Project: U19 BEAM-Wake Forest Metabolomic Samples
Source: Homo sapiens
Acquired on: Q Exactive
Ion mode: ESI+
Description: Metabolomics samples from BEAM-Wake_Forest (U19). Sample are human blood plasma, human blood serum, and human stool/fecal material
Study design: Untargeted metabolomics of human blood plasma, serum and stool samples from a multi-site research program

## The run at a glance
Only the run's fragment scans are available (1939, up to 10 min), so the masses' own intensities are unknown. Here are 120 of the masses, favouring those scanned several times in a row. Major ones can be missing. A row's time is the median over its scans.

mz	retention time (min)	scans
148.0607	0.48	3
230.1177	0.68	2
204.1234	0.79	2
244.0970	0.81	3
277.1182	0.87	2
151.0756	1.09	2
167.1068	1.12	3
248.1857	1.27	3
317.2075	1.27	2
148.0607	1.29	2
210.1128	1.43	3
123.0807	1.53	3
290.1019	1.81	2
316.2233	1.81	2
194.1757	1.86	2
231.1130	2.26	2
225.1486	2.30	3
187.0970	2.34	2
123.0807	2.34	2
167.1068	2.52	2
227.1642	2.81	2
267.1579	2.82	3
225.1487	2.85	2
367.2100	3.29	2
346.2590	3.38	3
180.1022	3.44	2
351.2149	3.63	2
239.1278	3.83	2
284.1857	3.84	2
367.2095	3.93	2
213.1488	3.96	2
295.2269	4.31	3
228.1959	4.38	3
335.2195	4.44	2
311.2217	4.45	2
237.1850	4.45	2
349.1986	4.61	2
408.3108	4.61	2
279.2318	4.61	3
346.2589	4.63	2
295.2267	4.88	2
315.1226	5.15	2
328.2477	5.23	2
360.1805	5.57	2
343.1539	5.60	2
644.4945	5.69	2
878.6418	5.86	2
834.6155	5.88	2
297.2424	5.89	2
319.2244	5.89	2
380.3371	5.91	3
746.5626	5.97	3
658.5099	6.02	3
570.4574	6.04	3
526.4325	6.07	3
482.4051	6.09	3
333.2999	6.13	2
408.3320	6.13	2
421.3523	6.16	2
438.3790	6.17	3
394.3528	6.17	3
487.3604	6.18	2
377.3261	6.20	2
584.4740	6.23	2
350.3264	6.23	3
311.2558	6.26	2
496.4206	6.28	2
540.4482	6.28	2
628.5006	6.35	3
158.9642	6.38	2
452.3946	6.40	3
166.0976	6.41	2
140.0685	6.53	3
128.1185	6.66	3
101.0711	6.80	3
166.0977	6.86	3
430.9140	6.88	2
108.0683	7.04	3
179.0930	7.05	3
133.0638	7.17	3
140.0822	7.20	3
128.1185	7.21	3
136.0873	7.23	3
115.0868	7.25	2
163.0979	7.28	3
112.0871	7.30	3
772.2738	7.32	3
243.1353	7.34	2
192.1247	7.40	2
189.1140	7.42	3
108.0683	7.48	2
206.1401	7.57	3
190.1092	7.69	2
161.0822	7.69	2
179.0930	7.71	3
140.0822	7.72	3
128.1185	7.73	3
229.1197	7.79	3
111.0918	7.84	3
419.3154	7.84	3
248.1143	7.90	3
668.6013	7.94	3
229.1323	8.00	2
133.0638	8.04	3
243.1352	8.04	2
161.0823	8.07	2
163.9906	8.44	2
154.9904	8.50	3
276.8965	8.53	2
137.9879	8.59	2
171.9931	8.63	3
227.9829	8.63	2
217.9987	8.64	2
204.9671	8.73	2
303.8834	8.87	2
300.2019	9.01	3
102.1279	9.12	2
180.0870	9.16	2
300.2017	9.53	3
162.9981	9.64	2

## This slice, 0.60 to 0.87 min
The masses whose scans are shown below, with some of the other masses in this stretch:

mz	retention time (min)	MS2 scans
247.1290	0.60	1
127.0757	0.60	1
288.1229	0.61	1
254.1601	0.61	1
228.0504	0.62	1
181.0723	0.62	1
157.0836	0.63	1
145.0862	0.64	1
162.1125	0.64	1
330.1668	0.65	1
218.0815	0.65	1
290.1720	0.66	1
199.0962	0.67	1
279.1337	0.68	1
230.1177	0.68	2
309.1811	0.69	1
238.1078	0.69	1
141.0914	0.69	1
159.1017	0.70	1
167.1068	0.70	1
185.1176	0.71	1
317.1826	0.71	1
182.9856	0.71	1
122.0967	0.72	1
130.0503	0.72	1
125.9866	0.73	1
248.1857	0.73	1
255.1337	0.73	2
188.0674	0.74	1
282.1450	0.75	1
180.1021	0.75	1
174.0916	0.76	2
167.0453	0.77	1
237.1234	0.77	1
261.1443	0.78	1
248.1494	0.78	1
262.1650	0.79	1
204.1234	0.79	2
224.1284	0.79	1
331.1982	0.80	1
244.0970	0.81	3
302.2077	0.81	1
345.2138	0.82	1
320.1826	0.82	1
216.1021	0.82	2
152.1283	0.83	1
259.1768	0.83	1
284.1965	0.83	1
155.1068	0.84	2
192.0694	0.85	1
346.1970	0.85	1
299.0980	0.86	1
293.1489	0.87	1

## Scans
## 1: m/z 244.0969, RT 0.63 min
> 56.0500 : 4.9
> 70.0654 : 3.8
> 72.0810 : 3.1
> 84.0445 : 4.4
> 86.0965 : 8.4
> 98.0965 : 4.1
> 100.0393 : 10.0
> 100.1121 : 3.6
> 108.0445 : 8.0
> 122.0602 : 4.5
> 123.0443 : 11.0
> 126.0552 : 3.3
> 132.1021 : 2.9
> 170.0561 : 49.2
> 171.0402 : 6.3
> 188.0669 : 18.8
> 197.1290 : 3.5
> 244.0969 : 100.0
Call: Composition C14H14NO3+; not identified further. A better scan would help confirm this.

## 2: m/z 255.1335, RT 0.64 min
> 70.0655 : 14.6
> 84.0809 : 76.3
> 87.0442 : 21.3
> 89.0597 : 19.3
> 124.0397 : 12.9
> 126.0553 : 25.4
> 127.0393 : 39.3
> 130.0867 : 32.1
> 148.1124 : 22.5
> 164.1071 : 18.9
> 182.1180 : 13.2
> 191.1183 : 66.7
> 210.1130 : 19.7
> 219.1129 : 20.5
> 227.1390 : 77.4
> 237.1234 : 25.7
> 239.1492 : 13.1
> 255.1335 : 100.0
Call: Composition C12H19N2O4+; not identified further. Class: Carboxylic acids and derivatives.
Peak assignments: 70.0655 = C4H8N+ | 84.0809 = C5H10N+ | 87.0442 = C4H7O2+ | 89.0597 = C4H9O2+ | 124.0397 = C6H6NO2+ | 126.0553 = C6H8NO2+ | 127.0393 = C6H7O3+ | 130.0867 = C6H12NO2+ | 148.1124 = C10H14N+ | 164.1071 = C10H14NO+ loss of C2H5NO3 | 182.1180 = C10H16NO2+ loss of C2H3NO2 | 191.1183 = C11H15N2O+ loss of CH2O2 + H2O | 210.1130 = C11H16NO3+ loss of CH3NO | 219.1129 = C12H15N2O2+ loss of 2 H2O | 227.1390 = C11H19N2O3+ loss of CO | 237.1234 = C12H17N2O3+ loss of H2O | 255.1335 = precursor

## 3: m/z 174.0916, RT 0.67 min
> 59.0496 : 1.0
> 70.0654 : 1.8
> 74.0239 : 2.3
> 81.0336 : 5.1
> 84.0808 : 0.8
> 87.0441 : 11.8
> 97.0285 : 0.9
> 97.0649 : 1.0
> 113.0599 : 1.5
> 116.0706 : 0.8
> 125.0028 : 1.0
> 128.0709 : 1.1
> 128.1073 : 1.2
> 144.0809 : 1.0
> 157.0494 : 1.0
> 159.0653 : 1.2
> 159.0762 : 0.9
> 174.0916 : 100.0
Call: Ion formula probably C11H12NO+. A better scan would help confirm this.

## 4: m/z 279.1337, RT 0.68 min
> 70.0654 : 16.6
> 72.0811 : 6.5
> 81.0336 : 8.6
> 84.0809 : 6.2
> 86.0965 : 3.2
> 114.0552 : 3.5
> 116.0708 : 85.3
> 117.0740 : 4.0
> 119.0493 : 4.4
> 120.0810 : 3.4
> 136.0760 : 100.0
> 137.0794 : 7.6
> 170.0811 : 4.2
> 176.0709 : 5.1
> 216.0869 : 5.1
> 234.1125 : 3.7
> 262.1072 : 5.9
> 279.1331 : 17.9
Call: C14H18N2O4, seen as [M+H]+. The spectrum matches tyrosyl-proline, NC(Cc1ccc(O)cc1)C(=O)N1CCCC1C(=O)O (MSI level 2). Belongs to Organic acids and derivatives / Carboxylic acids and derivatives.
Peak assignments: 70.0654 = C4H8N+ pyrrolinium (proline/pyrrolidine immonium) | 72.0811 = C4H10N+ | 84.0809 = C5H10N+ | 86.0965 = C5H12N+ | 114.0552 = C5H8NO2+ from *N1CCCC1C(=O)O | 116.0708 = C5H10NO2+ from *N1CCCC1C(=O)O | 119.0493 = C8H7O+ | 120.0810 = C8H10N+ phenylalanine immonium | 136.0760 = C8H10NO+ tyrosine immonium | 234.1125 = C13H16NO3+ loss of CH3NO | 262.1072 = C14H16NO4+ loss of NH3 | 279.1331 = precursor

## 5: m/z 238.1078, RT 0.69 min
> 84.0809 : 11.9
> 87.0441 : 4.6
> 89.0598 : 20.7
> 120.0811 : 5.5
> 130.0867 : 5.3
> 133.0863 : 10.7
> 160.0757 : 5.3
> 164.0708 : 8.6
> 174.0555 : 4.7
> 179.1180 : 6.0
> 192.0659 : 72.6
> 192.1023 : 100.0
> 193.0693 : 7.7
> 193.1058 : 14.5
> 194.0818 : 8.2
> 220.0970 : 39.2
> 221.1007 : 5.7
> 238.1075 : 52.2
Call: Likely formula C12H15NO4 ([M+H]+, ion C12H16NO4+).
Peak assignments: 84.0809 = C5H10N+ | 87.0441 = C4H7O2+ | 89.0598 = C4H9O2+ | 120.0811 = C8H10N+ | 130.0867 = C6H12NO2+ | 133.0863 = C6H13O3+ | 160.0757 = C10H10NO+ loss of C2H6O3 | 164.0708 = C9H10NO2+ loss of C3H6O2 | 174.0555 = C10H8NO2+ | 192.0659 = C10H10NO3+ loss of C2H6O | 192.1023 = C11H14NO2+ loss of CH2O2 | 194.0818 = C10H12NO3+ loss of C2H4O | 220.0970 = C12H14NO3+ loss of H2O | 238.1075 = precursor

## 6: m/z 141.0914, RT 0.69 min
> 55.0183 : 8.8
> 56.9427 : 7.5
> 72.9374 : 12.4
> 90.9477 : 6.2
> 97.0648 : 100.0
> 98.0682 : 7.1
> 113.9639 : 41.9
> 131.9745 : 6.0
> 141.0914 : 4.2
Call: Composition C8H13O2+; not identified further.
Possible structures for C8H12O2 [M+H]+ (probability): ethenyl hex-2-enoate, C=COC(=O)C=CCCC 23% | 6-ethenoxyhex-1-en-3-one, C=COCCCC(=O)C=C 7% | CCCC=CC(=O)CC=O (in silico) 5% | 5-oxooct-6-enal, CC=CC(=O)CCCC=O 4% | ethenyl 4-methylpent-2-enoate, C=COC(=O)C=CC(C)C 4% | none of these 57%
Peak assignments: 55.0183 = C3H3O+ loss of C5H10O | 97.0648 = C6H9O+ loss of C2H4O | 141.0914 = precursor

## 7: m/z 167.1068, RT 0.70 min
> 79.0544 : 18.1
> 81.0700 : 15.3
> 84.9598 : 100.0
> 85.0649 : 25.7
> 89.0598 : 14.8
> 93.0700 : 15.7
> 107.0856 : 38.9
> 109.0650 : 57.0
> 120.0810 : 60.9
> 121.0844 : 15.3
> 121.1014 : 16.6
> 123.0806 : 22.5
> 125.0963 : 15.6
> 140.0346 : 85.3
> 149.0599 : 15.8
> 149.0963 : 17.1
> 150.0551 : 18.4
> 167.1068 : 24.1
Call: Neutral losses: H2O to 149.0963, C2H2O to 125.0963, CH2O2 to 121.1014, C2H4O2 to 107.0856. By mass alone: 149.0963 C10H13O+, 125.0963 C8H13O+, 123.0806 C8H11O+, 121.1014 C9H13+, 120.0810 C8H10N+, 109.0650 C7H9O+, 107.0856 C8H11+, 93.0700 C7H9+, 89.0598 C4H9O2+, 85.0649 C5H9O+, 81.0700 C6H9+, 79.0544 C6H7+. Commonly read as 120.0810 (phenylalanine immonium), though other structures fit.

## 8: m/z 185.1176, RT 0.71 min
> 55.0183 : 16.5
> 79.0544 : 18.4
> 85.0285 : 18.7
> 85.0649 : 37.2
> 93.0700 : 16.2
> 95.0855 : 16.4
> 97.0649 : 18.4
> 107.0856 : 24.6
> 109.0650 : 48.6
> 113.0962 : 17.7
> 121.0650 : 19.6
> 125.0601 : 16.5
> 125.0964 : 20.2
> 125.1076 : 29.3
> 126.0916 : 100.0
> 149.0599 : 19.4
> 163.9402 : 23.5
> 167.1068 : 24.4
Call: Neutral losses: H2O to 167.1068, C2H4O2 to 125.0964. By mass alone: 126.0916 C7H12NO+, 125.1076 C7H13N2+, 125.0964 C8H13O+, 125.0601 C7H9O2+, 113.0962 C7H13O+, 109.0650 C7H9O+, 107.0856 C8H11+, 97.0649 C6H9O+, 95.0855 C7H11+, 93.0700 C7H9+, 85.0649 C5H9O+, 85.0285 C4H5O2+, 79.0544 C6H7+, 55.0183 C3H3O+.

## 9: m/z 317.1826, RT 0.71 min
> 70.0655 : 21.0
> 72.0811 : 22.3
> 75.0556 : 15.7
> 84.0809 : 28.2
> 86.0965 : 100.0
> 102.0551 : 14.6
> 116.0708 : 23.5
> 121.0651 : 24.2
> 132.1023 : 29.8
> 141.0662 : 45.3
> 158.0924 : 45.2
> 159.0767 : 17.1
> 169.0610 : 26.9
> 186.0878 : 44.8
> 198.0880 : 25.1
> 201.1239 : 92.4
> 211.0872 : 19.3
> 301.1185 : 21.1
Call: Likely formula C13H24N4O5 ([M+H]+, ion C13H25N4O5+).
Peak assignments: 70.0655 = C4H8N+ | 72.0811 = C4H10N+ | 75.0556 = C2H7N2O+ | 84.0809 = C5H10N+ | 86.0965 = C5H12N+ | 102.0551 = C4H8NO2+ | 116.0708 = C5H10NO2+ | 121.0651 = C8H9O+ | 132.1023 = C6H14NO2+ | 141.0662 = C6H9N2O2+ | 158.0924 = C6H12N3O2+ | 159.0767 = C6H11N2O3+ | 169.0610 = C7H9N2O3+ | 186.0878 = C7H12N3O3+ | 198.0880 = C8H12N3O3+ | 201.1239 = C9H17N2O3+

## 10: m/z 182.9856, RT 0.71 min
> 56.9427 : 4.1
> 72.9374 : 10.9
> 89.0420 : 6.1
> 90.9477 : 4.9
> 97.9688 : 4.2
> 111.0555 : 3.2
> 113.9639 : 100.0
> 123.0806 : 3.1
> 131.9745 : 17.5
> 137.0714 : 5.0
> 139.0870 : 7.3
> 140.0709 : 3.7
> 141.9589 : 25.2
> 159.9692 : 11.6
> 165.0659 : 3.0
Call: Likely inorganic or metal-containing ion.

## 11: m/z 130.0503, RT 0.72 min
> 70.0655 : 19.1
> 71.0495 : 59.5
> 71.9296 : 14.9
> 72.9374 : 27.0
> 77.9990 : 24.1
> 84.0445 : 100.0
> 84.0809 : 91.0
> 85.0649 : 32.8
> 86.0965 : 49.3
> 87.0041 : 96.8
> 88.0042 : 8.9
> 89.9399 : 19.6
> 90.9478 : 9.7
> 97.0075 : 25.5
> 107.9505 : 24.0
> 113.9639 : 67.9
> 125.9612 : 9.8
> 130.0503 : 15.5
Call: Composition C5H8NO3+; not identified further. Some main peaks are unassigned, so the spectrum may be mixed.

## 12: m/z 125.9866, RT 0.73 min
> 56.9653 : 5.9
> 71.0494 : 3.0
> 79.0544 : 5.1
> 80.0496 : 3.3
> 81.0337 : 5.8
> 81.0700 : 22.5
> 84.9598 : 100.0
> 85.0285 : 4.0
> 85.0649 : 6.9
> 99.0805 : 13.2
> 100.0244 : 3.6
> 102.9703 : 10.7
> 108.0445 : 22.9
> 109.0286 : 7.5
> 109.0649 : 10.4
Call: Reads as calcium adduct ion (CaC3H4NO2+).

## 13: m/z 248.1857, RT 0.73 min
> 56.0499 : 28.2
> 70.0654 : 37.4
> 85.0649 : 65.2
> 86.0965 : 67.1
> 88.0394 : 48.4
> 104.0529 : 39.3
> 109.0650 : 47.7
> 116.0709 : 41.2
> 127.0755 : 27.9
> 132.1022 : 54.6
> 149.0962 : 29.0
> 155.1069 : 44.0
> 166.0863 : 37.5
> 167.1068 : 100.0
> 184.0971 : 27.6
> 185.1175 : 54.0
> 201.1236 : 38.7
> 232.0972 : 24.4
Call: Ion formula probably C12H26NO4+.
Peak assignments: 56.0499 = C3H6N+ | 70.0654 = C4H8N+ | 85.0649 = C5H9O+ | 86.0965 = C5H12N+ | 88.0394 = C3H6NO2+ | 109.0650 = C7H9O+ | 116.0709 = C5H10NO2+ | 127.0755 = C7H11O2+ | 132.1022 = C6H14NO2+ | 149.0962 = C10H13O+ | 155.1069 = C9H15O2+ | 167.1068 = C10H15O2+ | 185.1175 = C10H17O3+

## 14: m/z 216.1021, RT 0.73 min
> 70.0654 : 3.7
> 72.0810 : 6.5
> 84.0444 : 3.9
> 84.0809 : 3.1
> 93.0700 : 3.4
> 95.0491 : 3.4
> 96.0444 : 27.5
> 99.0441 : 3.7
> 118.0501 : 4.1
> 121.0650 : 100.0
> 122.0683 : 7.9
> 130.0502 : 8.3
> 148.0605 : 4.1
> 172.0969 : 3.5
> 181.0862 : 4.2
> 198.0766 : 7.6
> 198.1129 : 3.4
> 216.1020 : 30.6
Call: Ion formula probably C13H14NO2+.
Peak assignments: 96.0444 = C5H6NO+ | 121.0650 = C8H9O+ loss of C5H5NO | 216.1020 = precursor

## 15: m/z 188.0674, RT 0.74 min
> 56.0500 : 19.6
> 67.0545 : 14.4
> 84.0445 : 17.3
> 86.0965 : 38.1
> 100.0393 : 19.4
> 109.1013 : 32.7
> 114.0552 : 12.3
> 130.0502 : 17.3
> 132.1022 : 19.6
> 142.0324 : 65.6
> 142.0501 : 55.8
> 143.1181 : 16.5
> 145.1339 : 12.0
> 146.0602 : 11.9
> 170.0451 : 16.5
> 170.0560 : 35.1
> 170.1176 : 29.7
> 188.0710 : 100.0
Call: Neutral losses: H2O to 170.0560. By mass alone: 170.0560 C6H8N3O3+, 142.0501 C6H8NO3+, 130.0502 C5H8NO3+, 114.0552 C5H8NO2+, 100.0393 C4H6NO2+, 84.0445 C4H6NO+, 67.0545 C5H7+, 56.0500 C3H6N+. Commonly read as 84.0445 (glutamate or glutamine fragment), though other structures fit.

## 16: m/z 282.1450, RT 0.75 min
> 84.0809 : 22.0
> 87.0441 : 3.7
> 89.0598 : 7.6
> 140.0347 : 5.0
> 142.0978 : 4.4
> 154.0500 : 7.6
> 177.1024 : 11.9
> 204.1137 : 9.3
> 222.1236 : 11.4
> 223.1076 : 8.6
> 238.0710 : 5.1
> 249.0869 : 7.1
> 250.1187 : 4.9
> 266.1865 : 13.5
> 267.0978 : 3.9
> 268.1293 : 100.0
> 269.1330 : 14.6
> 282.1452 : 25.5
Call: Ion formula probably C13H20N3O4+. Another ion of the same compound would help confirm this.
Peak assignments: 84.0809 = C5H10N+ | 89.0598 = C4H9O2+ | 140.0347 = C6H6NO3+ | 142.0978 = C6H12N3O+ | 154.0500 = C7H8NO3+ | 177.1024 = C10H13N2O+ | 204.1137 = C11H14N3O+ loss of C2H6O3 | 222.1236 = C11H16N3O2+ loss of C2H4O2 | 223.1076 = C11H15N2O3+ loss of C2H5NO | 250.1187 = C12H16N3O3+ loss of CH4O | 268.1293 = C12H18N3O4+ loss of CH2 | 282.1452 = precursor

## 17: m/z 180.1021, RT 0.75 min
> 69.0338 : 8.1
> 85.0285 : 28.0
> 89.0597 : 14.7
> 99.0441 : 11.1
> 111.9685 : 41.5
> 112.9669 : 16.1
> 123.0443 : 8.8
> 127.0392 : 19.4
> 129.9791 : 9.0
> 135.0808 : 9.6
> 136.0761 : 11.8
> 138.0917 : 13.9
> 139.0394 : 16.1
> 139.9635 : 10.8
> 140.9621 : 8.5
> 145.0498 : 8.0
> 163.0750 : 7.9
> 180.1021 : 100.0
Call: Neutral losses: NH3 to 163.0750, C2H2O to 138.0917, CH3NO to 135.0808. By mass alone: 138.0917 C8H12NO+, 136.0761 C8H10NO+, 135.0808 C9H11O+, 123.0443 C7H7O2+, 99.0441 C5H7O2+, 85.0285 C4H5O2+, 69.0338 C4H5O+. Commonly read as 136.0761 (tyrosine immonium), though other structures fit.

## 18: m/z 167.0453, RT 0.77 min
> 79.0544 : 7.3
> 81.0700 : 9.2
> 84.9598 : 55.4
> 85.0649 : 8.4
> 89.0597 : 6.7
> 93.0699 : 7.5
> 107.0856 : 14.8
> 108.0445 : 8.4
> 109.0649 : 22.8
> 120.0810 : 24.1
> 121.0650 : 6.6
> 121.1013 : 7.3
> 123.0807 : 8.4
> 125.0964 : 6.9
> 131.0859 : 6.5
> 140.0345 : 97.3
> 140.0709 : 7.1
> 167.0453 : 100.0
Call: Likely formula C7H6N2O3 ([M+H]+, ion C7H7N2O3+).

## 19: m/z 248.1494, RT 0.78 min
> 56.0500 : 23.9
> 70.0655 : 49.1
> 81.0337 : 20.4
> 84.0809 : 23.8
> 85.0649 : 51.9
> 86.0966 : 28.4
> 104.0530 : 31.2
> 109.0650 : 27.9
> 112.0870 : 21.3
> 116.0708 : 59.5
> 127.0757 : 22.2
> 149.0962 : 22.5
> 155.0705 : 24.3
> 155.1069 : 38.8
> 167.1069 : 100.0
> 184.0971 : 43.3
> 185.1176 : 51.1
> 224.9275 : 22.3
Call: Ion formula probably C11H22NO5+.
Peak assignments: 81.0337 = C5H5O+ | 85.0649 = C5H9O+ | 109.0650 = C7H9O+ | 127.0757 = C7H11O2+ | 149.0962 = C10H13O+ | 155.0705 = C8H11O3+ | 155.1069 = C9H15O2+ loss of C2H7NO3 | 167.1069 = C10H15O2+ | 184.0971 = C9H14NO3+ | 185.1176 = C10H17O3+ loss of CH5NO2

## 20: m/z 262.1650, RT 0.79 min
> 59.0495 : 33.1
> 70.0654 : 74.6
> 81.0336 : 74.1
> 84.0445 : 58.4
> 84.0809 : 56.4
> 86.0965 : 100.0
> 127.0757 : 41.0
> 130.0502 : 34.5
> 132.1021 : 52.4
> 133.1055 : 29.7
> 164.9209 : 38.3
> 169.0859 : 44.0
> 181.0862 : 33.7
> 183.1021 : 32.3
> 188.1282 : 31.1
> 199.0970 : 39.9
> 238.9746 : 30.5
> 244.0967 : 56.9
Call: Likely formula C12H23NO5 ([M+H]+, ion C12H24NO5+).
Possible structures for C12H20O5 [M+NH4]+ (probability): C=CCOC1OC(C)C(O)C2OC(C)(C)OC12 12% | none of these 88%
Peak assignments: 59.0495 = C3H7O+ | 70.0654 = C4H8N+ | 81.0336 = C5H5O+ | 84.0445 = C4H6NO+ | 84.0809 = C5H10N+ | 86.0965 = C5H12N+ | 127.0757 = C7H11O2+ | 130.0502 = C5H8NO3+ | 132.1021 = C6H14NO2+ | 169.0859 = C9H13O3+ | 181.0862 = C10H13O3+ | 183.1021 = C10H15O3+ | 188.1282 = C9H18NO3+ loss of C3H6O2 | 199.0970 = C10H15O4+

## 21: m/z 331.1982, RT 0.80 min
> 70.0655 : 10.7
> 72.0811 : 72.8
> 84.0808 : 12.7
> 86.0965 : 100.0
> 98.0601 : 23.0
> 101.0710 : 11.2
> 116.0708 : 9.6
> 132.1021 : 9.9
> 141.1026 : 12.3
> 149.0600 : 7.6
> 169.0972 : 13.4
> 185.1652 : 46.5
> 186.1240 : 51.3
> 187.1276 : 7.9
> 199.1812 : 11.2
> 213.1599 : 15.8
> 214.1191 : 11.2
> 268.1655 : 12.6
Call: [M+H]+ of C14H26N4O5; a weak lead is Asn-Val-Val, CC(C)C(NC(=O)C(NC(=O)C(N)CC(N)=O)C(C)C)C(=O)O or something close to it. Class: Polypeptides.
Possible structures for C14H26N4O5 [M+H]+ (probability): Asn-Val-Val, CC(C)C(NC(=O)C(NC(=O)C(N)CC(N)=O)C(C)C)C(=O)O 37% | none of these 63%
Peak assignments: 70.0655 = C4H8N+ | 72.0811 = C4H10N+ | 84.0808 = C5H10N+ | 86.0965 = C5H12N+ | 98.0601 = C5H8NO+ | 101.0710 = C4H9N2O+ | 116.0708 = C5H10NO2+ | 132.1021 = C6H14NO2+ | 141.1026 = C7H13N2O+ | 149.0600 = C9H9O2+ | 169.0972 = C8H13N2O2+ | 185.1652 = C10H21N2O+ | 186.1240 = C8H16N3O2+ | 199.1812 = C11H23N2O+ | 213.1599 = C11H21N2O2+ | 214.1191 = C9H16N3O3+ | 268.1655 = C13H22N3O3+ loss of CH5NO2

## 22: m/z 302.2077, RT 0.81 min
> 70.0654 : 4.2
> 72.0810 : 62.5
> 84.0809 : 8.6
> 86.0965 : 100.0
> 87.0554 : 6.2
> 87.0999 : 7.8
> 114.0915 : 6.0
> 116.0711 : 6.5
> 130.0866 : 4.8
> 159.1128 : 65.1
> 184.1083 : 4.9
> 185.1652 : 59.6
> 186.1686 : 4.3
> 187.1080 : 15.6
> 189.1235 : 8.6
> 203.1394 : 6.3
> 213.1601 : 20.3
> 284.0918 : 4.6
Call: [M+H]+ of C14H27N3O4; a weak lead is Val-Ala-Ile, CCC(C)C(NC(=O)C(C)NC(=O)C(N)C(C)C)C(=O)O or something close to it. Class: Polypeptides.
Peak assignments: 70.0654 = C4H8N+ | 72.0810 = C4H10N+ | 84.0809 = C5H10N+ | 86.0965 = C5H12N+ | 87.0554 = C3H7N2O+ | 114.0915 = C6H12NO+ | 116.0711 = C5H10NO2+ | 130.0866 = C6H12NO2+ | 159.1128 = C7H15N2O2+ | 184.1083 = C8H14N3O2+ | 185.1652 = C10H21N2O+ | 187.1080 = C8H15N2O3+ | 189.1235 = C8H17N2O3+ | 203.1394 = C9H19N2O3+ loss of C5H9NO | 213.1601 = C11H21N2O2+ loss of C3H7NO2

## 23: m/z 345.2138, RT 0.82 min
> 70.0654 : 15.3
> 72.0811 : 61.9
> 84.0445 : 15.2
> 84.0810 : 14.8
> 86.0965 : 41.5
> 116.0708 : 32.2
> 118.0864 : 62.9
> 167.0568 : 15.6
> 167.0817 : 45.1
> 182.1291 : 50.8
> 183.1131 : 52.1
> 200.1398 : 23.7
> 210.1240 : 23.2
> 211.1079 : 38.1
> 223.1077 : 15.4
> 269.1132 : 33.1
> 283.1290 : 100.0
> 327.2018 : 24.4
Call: Likely formula C15H28N4O5 ([M+H]+, ion C15H29N4O5+).
Possible structures for C15H28N4O5 [M+H]+ (probability): Gln-Val-Val, CC(C)C(NC(=O)C(NC(=O)C(N)CCC(N)=O)C(C)C)C(=O)O 24% | none of these 76%
Peak assignments: 70.0654 = C4H8N+ | 72.0811 = C4H10N+ | 84.0445 = C4H6NO+ | 84.0810 = C5H10N+ | 86.0965 = C5H12N+ | 116.0708 = C5H10NO2+ | 118.0864 = C5H12NO2+ | 167.0568 = C6H7N4O2+ | 167.0817 = C8H11N2O2+ | 182.1291 = C9H16N3O+ | 183.1131 = C9H15N2O2+ | 200.1398 = C9H18N3O2+ | 210.1240 = C10H16N3O2+ | 211.1079 = C10H15N2O3+

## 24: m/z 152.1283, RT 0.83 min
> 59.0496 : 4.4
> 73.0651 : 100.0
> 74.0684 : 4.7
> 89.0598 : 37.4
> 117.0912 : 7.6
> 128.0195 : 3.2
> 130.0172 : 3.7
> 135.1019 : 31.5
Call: [M+NH4]+ of C6H14O3, probably 2-(2-Ethoxyethoxy)ethanol, CCOCCOCCO.
Possible structures for C6H14O3 [M+NH4]+ (probability): 2-(2-Ethoxyethoxy)ethanol, CCOCCOCCO 80% | none of these 20%
Peak assignments: 59.0496 = C3H7O+ | 73.0651 = C4H9O+ from *CCOCC | 89.0598 = C4H9O2+ | 117.0912 = C6H13O2+ loss of H2O + NH3 | 135.1019 = C6H15O3+ loss of NH3

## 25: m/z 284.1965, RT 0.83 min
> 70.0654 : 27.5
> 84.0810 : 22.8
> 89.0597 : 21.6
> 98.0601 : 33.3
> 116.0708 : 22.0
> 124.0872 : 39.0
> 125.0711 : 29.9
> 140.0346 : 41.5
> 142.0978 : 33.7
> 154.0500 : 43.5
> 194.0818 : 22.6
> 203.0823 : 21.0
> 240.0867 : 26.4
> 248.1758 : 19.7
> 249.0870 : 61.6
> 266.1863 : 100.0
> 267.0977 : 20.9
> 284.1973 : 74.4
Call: Likely formula C14H25N3O3 ([M+H]+, ion C14H26N3O3+). A better scan would help confirm this.
Peak assignments: 70.0654 = C4H8N+ | 84.0810 = C5H10N+ | 98.0601 = C5H8NO+ | 116.0708 = C5H10NO2+ | 124.0872 = C6H10N3+ | 125.0711 = C6H9N2O+ | 140.0346 = C6H6NO3+ | 142.0978 = C6H12N3O+ | 154.0500 = C7H8NO3+ | 248.1758 = C14H22N3O+ loss of 2 H2O | 266.1863 = C14H24N3O2+ loss of H2O | 284.1973 = precursor

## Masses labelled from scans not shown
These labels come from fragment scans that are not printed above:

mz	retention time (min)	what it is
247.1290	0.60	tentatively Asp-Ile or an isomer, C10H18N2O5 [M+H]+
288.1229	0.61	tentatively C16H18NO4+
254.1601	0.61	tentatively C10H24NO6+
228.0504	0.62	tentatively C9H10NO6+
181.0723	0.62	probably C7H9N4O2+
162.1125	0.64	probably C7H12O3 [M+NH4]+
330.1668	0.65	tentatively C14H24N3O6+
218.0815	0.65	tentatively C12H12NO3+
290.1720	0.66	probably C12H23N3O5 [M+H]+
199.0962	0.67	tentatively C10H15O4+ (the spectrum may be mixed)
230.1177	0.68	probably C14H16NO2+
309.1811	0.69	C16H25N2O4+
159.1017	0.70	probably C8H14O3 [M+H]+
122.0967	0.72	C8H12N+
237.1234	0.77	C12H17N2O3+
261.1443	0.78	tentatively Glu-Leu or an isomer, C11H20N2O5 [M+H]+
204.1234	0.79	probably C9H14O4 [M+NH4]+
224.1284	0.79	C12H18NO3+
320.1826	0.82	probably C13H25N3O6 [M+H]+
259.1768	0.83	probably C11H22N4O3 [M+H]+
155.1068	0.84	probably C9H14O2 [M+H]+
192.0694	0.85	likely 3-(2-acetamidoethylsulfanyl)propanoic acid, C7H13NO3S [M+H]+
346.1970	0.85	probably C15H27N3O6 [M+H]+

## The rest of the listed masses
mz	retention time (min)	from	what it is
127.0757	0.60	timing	probably [M+H-H2O]+ of the molecule that gives 162.1125 (C7H12O3)
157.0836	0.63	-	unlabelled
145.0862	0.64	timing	probably [M+H]+ of the molecule that gives 162.1125 (C7H12O3)
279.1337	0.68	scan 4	putatively tyrosyl-proline, C14H18N2O4 [M+H]+
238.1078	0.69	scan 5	probably C12H15NO4 [M+H]+
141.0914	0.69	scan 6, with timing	probably [M+H-H2O]+ of the molecule that gives 159.1017 (C8H14O3)
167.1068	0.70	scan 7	unlabelled
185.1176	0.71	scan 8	unlabelled
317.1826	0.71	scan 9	probably C13H24N4O5 [M+H]+
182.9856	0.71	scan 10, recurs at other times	probably an inorganic or metal-containing ion (perhaps background, or a peak's tail)
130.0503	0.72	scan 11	probably C5H8NO3+ (the spectrum may be mixed)
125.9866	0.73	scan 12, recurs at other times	probably a calcium adduct ion (perhaps background, or a peak's tail)
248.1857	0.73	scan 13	tentatively C12H26NO4+
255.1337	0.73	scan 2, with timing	probably [M+NH4]+ of the molecule that gives 238.1078 (C12H15NO4)
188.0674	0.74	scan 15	unlabelled
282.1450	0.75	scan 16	tentatively C13H20N3O4+
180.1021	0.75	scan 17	unlabelled
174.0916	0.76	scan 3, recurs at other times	tentatively C11H12NO+ (perhaps background, or a peak's tail)
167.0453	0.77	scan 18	probably C7H6N2O3 [M+H]+
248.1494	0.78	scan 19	tentatively C11H22NO5+
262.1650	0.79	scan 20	probably C12H23NO5 [M+H]+
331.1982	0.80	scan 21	tentatively Asn-Val-Val or an isomer, C14H26N4O5 [M+H]+
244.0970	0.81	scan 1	probably C14H14NO3+
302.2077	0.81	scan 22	tentatively Val-Ala-Ile or an isomer, C14H27N3O4 [M+H]+
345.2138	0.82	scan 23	probably C15H28N4O5 [M+H]+
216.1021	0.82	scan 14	tentatively C13H14NO2+
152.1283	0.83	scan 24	likely 2-(2-Ethoxyethoxy)ethanol, C6H14O3 [M+NH4]+, usually a lab contaminant
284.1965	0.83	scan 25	probably C14H25N3O3 [M+H]+
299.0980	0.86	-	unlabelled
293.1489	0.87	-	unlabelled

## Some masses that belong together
- At 0.64 min, 3 masses probably come from one molecule, C7H12O3: 162.1125 [M+NH4]+, 145.0862 [M+H]+ and 127.0757 [M+H-H2O]+.
- At 0.69 min, 2 masses probably come from one molecule, C12H15NO4: 238.1078 [M+H]+ and 255.1337 [M+NH4]+.
- At 0.70 min, 2 masses probably come from one molecule, C8H14O3: 159.1017 [M+H]+ and 141.0914 [M+H-H2O]+.